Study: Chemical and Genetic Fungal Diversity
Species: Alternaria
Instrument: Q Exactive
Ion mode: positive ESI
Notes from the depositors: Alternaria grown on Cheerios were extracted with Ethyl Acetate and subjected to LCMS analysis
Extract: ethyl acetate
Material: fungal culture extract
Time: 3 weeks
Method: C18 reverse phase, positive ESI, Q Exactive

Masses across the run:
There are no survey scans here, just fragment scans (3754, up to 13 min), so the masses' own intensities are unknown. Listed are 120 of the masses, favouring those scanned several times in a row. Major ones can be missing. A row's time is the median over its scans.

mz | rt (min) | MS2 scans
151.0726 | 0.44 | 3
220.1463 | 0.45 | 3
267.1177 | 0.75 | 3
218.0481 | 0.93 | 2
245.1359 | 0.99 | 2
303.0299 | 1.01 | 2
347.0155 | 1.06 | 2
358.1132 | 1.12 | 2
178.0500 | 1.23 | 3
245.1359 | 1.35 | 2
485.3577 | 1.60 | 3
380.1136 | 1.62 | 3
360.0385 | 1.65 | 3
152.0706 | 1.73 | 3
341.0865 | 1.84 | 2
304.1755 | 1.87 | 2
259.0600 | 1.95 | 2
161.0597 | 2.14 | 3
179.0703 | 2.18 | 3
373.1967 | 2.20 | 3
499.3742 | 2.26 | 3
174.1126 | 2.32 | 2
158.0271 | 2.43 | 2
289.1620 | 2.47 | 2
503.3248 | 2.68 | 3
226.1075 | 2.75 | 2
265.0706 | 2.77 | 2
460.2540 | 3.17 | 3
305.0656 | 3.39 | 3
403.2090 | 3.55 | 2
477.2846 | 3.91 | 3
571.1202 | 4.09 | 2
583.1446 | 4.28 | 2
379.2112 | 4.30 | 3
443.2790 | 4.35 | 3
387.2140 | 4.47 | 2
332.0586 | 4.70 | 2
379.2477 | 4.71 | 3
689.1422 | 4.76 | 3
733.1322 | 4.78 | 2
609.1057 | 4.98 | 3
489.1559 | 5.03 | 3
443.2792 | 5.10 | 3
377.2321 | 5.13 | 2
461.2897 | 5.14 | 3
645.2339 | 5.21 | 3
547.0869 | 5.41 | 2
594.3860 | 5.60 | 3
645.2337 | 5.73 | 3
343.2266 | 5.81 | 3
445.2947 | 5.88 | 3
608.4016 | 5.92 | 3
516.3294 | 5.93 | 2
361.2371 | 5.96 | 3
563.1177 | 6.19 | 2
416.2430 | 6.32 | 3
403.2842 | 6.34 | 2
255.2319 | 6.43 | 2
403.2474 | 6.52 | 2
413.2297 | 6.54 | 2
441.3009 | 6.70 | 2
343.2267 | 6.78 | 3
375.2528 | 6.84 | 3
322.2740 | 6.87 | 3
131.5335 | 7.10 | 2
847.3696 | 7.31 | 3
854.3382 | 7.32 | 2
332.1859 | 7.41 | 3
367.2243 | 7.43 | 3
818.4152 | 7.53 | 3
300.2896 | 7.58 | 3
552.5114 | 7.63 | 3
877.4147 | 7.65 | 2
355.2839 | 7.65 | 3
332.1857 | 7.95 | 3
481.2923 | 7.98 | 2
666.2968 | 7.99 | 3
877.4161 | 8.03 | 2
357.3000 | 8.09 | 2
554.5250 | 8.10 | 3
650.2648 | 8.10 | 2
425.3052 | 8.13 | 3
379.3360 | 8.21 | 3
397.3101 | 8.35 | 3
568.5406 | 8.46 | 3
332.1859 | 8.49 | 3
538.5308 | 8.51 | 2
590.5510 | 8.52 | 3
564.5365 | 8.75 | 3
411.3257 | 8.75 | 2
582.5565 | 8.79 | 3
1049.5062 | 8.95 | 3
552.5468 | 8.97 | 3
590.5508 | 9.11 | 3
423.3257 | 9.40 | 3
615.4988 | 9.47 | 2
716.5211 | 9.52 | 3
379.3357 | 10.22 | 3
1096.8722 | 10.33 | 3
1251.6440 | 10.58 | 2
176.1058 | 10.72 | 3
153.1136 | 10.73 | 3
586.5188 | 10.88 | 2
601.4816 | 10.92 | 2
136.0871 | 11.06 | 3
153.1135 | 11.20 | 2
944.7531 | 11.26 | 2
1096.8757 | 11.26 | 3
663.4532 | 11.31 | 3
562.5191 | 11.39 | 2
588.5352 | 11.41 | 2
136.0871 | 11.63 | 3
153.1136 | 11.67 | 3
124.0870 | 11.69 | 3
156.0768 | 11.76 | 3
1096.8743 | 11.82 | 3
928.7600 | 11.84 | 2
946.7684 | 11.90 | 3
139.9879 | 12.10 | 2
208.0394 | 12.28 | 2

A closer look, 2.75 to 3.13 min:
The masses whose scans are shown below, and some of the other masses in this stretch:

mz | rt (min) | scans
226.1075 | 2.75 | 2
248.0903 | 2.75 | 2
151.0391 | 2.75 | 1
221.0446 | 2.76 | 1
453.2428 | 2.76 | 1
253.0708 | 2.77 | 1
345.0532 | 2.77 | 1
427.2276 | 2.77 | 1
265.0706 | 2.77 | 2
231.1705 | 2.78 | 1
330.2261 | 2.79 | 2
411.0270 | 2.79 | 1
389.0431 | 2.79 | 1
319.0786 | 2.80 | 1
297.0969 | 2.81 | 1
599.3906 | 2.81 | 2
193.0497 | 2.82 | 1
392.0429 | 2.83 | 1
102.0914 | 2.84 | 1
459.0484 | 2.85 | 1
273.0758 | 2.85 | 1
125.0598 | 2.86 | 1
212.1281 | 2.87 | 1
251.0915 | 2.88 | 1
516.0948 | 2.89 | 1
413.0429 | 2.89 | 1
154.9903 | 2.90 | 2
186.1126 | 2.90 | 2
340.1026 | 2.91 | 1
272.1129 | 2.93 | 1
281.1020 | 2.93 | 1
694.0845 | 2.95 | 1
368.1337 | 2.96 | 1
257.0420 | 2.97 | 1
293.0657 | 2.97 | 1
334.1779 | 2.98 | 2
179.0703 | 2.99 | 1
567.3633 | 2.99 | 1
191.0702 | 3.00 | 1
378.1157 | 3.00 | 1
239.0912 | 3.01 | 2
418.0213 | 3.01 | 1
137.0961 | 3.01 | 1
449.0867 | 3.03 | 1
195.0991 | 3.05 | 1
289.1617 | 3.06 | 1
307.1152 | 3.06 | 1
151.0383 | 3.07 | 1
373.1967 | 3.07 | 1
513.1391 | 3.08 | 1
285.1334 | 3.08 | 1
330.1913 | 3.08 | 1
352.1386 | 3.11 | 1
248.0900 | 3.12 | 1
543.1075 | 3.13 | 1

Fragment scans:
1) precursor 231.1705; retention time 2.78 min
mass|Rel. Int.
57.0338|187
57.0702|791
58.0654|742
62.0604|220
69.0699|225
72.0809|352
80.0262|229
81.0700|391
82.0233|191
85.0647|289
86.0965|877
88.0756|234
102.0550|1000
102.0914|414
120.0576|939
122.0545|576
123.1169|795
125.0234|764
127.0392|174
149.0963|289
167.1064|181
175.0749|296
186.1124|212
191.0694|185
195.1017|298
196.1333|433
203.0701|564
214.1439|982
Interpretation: Ion C11H23N2O3+, likely [M+NH4]+ of C11H19NO3; structure open.
Fragment ions: 57.0338: C3H5O+; 57.0702: C4H9+; 58.0654: C3H8N+; 62.0604: C2H8NO+; 69.0699: C5H9+; 72.0809: C4H10N+; 80.0262: C5H4O+•; 81.0700: C6H9+; 85.0647: C5H9O+; 86.0965: C5H12N+; 88.0756: C4H10NO+; 102.0550: C4H8NO2+; 102.0914: C5H12NO+; 120.0576: C8H8O+•; 123.1169: C9H15+; 125.0234: C6H5O3+; 127.0392: C6H7O3+; 149.0963: C10H13O+; 167.1064: C10H15O2+; 186.1124: C9H16NO3+; 196.1333: C11H18NO2+; 214.1439: C11H20NO3+

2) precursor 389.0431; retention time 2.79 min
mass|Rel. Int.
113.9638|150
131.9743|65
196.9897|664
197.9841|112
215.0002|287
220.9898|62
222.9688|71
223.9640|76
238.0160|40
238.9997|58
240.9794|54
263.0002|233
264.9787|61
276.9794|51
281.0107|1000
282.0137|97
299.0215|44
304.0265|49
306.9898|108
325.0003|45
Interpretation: Probably not a sample metabolite as such: iron adduct ion, FeC16H17N2O6+.

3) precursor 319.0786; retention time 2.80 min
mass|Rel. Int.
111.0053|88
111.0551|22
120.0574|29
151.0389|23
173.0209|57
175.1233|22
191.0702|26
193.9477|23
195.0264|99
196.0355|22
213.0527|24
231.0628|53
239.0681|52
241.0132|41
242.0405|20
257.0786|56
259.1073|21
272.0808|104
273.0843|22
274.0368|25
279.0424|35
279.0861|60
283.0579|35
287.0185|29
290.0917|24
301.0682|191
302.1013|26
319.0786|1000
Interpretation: Ion C14H16NaO7+, likely [M+Na]+ of C14H16O7; structure open. This scan alone may not settle the call.
Fragment ions: 111.0053: C3H4NaO3+; 120.0574: C8H8O+•; 151.0389: C8H7O3+; 173.0209: C8H6NaO3+; 191.0702: C11H11O3+; 195.0264: C7H8NaO5+; 213.0527: C11H10NaO3+; 231.0628: C11H12NaO4+; 239.0681: C13H12NaO3+; 257.0786: C13H14NaO4+; 279.0861: C14H15O6+; 301.0682: C14H14NaO6+; 319.0786: precursor

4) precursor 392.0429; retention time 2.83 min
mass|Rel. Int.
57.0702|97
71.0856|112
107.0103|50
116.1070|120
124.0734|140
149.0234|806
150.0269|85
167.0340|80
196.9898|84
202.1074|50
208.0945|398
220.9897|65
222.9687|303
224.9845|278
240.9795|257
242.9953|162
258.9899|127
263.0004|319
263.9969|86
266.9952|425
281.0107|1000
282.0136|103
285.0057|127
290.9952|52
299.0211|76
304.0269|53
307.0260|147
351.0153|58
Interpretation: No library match. No formula scored well. Precursor loses C5H7NO3 to 263.0004. Small ions: 116.1070 C6H14NO+, 71.0856 C5H11+, 57.0702 C4H9+.

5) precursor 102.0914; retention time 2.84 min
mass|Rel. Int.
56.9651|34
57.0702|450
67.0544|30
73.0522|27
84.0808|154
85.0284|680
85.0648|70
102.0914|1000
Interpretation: Composition C5H12NO+; not identified further.

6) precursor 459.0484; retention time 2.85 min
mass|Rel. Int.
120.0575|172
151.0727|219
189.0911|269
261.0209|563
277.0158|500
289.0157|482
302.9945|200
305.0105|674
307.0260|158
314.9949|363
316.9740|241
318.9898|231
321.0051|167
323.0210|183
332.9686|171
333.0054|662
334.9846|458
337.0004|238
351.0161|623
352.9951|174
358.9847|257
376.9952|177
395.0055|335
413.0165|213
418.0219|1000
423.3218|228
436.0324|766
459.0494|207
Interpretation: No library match. No formula scored well.

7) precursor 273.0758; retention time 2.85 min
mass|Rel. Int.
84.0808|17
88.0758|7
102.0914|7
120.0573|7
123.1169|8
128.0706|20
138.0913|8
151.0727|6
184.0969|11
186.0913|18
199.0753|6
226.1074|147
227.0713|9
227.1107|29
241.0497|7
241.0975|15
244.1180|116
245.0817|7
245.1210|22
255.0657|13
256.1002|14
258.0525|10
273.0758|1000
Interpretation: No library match. No formula scored well. Small ions: 138.0913 C8H12NO+, 128.0706 C6H10NO2+, 84.0808 C5H10N+.

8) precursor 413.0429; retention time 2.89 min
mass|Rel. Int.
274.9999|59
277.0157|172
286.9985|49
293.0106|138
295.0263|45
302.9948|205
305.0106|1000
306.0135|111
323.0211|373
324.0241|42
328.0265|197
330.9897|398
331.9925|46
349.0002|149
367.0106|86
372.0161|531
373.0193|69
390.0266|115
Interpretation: Probably not a sample metabolite as such: iron adduct ion, FeC18H17N2O6+.

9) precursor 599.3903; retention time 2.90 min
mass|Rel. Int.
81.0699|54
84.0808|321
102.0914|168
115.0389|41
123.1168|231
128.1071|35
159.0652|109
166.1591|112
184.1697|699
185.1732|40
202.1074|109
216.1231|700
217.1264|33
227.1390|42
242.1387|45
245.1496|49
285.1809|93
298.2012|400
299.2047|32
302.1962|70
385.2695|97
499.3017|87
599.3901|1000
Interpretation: Ion formula probably C31H55N2O9+.
Fragment ions: 81.0699: C6H9+; 84.0808: C5H10N+; 102.0914: C5H12NO+; 115.0389: C5H7O3+; 123.1168: C9H15+; 128.1071: C7H14NO+; 159.0652: C7H11O4+; 166.1591: C11H20N+; 184.1697: C11H22NO+; 202.1074: C9H16NO4+; 216.1231: C10H18NO4+; 227.1390: C11H19N2O3+; 242.1387: C12H20NO4+; 245.1496: C11H21N2O4+; 285.1809: C14H25N2O4+; 298.2012: C16H28NO4+; 302.1962: C15H28NO5+; 385.2695: C20H37N2O5+; 499.3017: C25H43N2O8+; 599.3901: precursor

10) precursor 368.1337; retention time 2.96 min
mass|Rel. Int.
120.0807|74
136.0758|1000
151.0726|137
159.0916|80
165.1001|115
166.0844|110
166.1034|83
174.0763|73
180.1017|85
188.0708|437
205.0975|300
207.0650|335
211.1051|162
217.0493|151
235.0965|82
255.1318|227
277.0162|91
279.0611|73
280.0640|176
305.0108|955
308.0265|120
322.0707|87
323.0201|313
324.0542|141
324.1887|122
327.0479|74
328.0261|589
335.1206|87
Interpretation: Ion formula probably C17H22NO8+. This scan alone may not settle the call.

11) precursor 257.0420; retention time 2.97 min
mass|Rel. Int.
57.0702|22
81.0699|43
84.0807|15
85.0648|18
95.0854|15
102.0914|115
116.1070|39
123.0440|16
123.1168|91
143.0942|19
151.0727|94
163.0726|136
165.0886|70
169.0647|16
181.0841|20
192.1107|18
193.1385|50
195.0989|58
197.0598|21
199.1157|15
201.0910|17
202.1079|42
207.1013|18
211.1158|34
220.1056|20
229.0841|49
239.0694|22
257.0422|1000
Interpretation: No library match. No formula scored well. Small ions: 123.0440 C7H7O2+, 102.0914 C5H12NO+, 85.0648 C5H9O+, 57.0702 C4H9+.

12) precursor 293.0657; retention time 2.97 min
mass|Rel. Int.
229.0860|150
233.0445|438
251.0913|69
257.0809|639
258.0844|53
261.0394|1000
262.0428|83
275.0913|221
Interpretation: Ion C14H13O7+, likely [M+H]+ of C14H12O7; structure open.
Fragment ions: 233.0445: C12H9O5+; 261.0394: C13H9O6+

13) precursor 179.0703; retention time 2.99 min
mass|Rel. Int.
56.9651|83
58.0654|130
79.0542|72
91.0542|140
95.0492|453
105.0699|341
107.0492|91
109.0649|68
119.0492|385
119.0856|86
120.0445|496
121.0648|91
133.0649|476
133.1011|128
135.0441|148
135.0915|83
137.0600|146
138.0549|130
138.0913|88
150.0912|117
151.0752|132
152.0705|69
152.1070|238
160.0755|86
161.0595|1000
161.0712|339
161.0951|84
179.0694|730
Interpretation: Ion C10H11O3+, likely [M+H]+ of C10H10O3; structure open.
Fragment ions: 79.0542: C6H7+; 91.0542: C7H7+; 95.0492: C6H7O+; 105.0699: C8H9+; 107.0492: C7H7O+; 109.0649: C7H9O+; 119.0492: C8H7O+; 121.0648: C8H9O+; 133.0649: C9H9O+; 135.0441: C8H7O2+; 137.0600: C8H9O2+; 151.0752: C9H11O2+; 161.0595: C10H9O2+; 179.0694: precursor

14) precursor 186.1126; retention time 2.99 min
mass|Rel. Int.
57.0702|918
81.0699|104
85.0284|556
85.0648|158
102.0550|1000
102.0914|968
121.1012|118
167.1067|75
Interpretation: Ion C9H16NO3+, likely [M+H]+ of C9H15NO3; structure open.
Chance of each structure for C9H15NO3 [M+H]+: CC(=O)CC(=O)NC(=O)CC(C)C (in silico) 7%; 2-methyl-N-(3-oxobutanoyl)butanamide, CCC(C)C(=O)NC(=O)CC(C)=O 6%; N-(3-oxobutanoyl)pentanamide, CCCCC(=O)NC(=O)CC(C)=O 4%; other 83%
Fragment ions: 57.0702: C4H9+; 81.0699: C6H9+; 85.0284: C4H5O2+; 85.0648: C5H9O+; 102.0550: C4H8NO2+; 102.0914: C5H12NO+

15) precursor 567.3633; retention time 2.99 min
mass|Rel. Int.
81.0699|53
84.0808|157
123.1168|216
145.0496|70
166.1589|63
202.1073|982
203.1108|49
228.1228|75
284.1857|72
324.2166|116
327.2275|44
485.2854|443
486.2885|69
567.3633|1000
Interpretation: Ion C30H51N2O8+, likely [M+H]+ of C30H50N2O8; structure open.
Fragment ions: 81.0699: C6H9+; 84.0808: C5H10N+; 123.1168: C9H15+; 145.0496: C6H9O4+; 166.1589: C11H20N+; 202.1073: C9H16NO4+; 228.1228: C11H18NO4+; 284.1857: C15H26NO4+; 324.2166: C18H30NO4+; 327.2275: C17H31N2O4+; 485.2854: C24H41N2O8+; 567.3633: precursor

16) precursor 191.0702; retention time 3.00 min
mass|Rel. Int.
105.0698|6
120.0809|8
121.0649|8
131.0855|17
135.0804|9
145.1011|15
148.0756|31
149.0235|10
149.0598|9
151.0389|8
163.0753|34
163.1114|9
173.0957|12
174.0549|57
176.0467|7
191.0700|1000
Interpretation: Probably not a sample metabolite as such: calcium adduct ion, CaC6H14N3Na+.

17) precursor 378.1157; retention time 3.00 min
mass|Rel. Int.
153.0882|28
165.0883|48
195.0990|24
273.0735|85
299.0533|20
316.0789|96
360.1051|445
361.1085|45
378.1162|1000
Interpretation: Ion formula probably C16H21NNaO8+.
Fragment ions: 153.0882: C7H14NaO2+; 165.0883: C8H14NaO2+; 195.0990: C9H16NaO3+; 273.0735: C13H14NaO5+; 316.0789: C14H15NNaO6+; 360.1051: C16H19NNaO7+; 378.1162: precursor

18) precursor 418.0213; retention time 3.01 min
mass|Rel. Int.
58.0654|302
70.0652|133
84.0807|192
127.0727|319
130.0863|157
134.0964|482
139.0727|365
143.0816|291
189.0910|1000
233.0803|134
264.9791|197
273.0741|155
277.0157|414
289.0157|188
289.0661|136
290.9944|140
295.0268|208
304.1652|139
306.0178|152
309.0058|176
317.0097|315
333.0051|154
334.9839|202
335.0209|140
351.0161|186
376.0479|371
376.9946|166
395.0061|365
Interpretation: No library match. No formula scored well. Small ions: 143.0816 C6H11N2O2+, 134.0964 C9H12N+, 130.0863 C6H12NO2+, 84.0807 C5H10N+, 70.0652 C4H8N+, 58.0654 C3H8N+.

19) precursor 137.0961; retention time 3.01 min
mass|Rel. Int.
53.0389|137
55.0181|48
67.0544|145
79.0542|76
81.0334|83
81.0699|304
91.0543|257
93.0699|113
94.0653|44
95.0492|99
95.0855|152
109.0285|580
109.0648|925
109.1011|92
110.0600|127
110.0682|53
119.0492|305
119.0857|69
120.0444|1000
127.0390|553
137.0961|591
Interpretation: Composition C9H13O+; not identified further.

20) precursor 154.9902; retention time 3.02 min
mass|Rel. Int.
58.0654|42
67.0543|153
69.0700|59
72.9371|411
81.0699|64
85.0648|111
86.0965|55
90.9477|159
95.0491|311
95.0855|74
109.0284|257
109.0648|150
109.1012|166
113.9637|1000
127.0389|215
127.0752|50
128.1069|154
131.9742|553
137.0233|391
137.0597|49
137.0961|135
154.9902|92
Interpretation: Probably not a sample metabolite as such: iron adduct ion, FeC4H7N2O+.

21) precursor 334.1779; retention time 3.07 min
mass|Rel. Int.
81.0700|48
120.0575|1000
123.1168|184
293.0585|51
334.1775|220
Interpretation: Ion C16H29ClNO4+, likely [M+H]+ of C16H28ClNO4; structure open.
Chance of each structure for C16H28ClNO4 [M+H]+: CC1(C)CC(OC(=O)CCCC(=O)O)CC(C)(C)N1CCCl (in silico) 14%; other 86%
Fragment ions: 81.0700: C6H9+; 120.0575: C5H11ClN+; 123.1168: C9H15+; 334.1775: precursor

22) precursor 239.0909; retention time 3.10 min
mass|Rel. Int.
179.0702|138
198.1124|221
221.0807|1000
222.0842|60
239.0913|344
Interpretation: Ion C12H15O5+, likely [M+H]+ of C12H14O5; structure open.
Fragment ions: 179.0702: C10H11O3+; 221.0807: C12H13O4+; 239.0913: precursor

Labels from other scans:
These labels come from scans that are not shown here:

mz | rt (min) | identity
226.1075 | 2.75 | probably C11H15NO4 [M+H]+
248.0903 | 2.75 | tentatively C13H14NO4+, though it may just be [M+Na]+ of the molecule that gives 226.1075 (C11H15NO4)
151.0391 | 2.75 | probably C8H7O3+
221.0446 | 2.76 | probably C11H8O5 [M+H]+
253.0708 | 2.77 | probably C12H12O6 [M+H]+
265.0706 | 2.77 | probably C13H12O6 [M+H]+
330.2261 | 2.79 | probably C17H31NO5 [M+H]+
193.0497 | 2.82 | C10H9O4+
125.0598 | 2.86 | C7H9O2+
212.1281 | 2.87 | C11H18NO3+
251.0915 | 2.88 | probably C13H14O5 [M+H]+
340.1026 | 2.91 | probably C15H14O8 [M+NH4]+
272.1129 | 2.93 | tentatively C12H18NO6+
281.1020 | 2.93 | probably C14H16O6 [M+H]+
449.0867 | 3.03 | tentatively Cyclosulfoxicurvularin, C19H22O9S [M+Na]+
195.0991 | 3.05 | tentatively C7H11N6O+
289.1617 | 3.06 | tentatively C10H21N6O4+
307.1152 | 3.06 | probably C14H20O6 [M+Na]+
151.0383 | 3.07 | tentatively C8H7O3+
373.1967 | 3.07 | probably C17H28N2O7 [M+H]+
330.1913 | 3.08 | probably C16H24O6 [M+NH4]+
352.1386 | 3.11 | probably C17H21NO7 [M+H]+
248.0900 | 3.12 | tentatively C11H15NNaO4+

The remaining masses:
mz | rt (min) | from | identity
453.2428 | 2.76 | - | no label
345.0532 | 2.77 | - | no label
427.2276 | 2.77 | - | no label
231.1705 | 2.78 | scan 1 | probably C11H19NO3 [M+NH4]+
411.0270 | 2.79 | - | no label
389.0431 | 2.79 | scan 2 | probably an iron adduct ion
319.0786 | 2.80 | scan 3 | probably C14H16O7 [M+Na]+
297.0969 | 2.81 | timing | probably [M+H]+ of the molecule that gives 319.0786 (C14H16O7)
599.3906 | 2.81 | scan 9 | tentatively C31H55N2O9+
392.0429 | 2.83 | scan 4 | no label
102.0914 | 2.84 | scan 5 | probably C5H12NO+
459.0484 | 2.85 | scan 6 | no label
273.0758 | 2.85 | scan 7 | no label
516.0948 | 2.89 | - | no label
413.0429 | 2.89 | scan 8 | probably an iron adduct ion
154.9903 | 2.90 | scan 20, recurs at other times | probably an iron adduct ion (perhaps background, or a peak's tail)
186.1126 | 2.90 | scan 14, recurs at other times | probably C9H15NO3 [M+H]+ (perhaps background, or a peak's tail)
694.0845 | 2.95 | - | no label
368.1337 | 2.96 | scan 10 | tentatively C17H22NO8+
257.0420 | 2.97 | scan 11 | no label
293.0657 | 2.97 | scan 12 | probably C14H12O7 [M+H]+
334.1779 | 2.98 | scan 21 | probably C16H28ClNO4 [M+H]+
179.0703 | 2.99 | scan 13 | probably C10H10O3 [M+H]+
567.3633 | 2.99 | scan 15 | probably C30H50N2O8 [M+H]+
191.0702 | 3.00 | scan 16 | probably a calcium adduct ion
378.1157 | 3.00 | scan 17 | tentatively C16H21NNaO8+
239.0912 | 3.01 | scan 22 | probably C12H14O5 [M+H]+
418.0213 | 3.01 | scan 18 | no label
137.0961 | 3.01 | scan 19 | probably C9H13O+
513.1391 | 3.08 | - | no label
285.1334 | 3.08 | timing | probably [M+H]+ of the molecule that gives 307.1152 (C14H20O6)
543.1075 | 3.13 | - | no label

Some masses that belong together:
- At 2.80 min, 2 masses probably come from one molecule, C14H16O7: 319.0786 [M+Na]+ and 297.0969 [M+H]+.
- At 3.06 min, 2 masses probably come from one molecule, C14H20O6: 307.1152 [M+Na]+ and 285.1334 [M+H]+.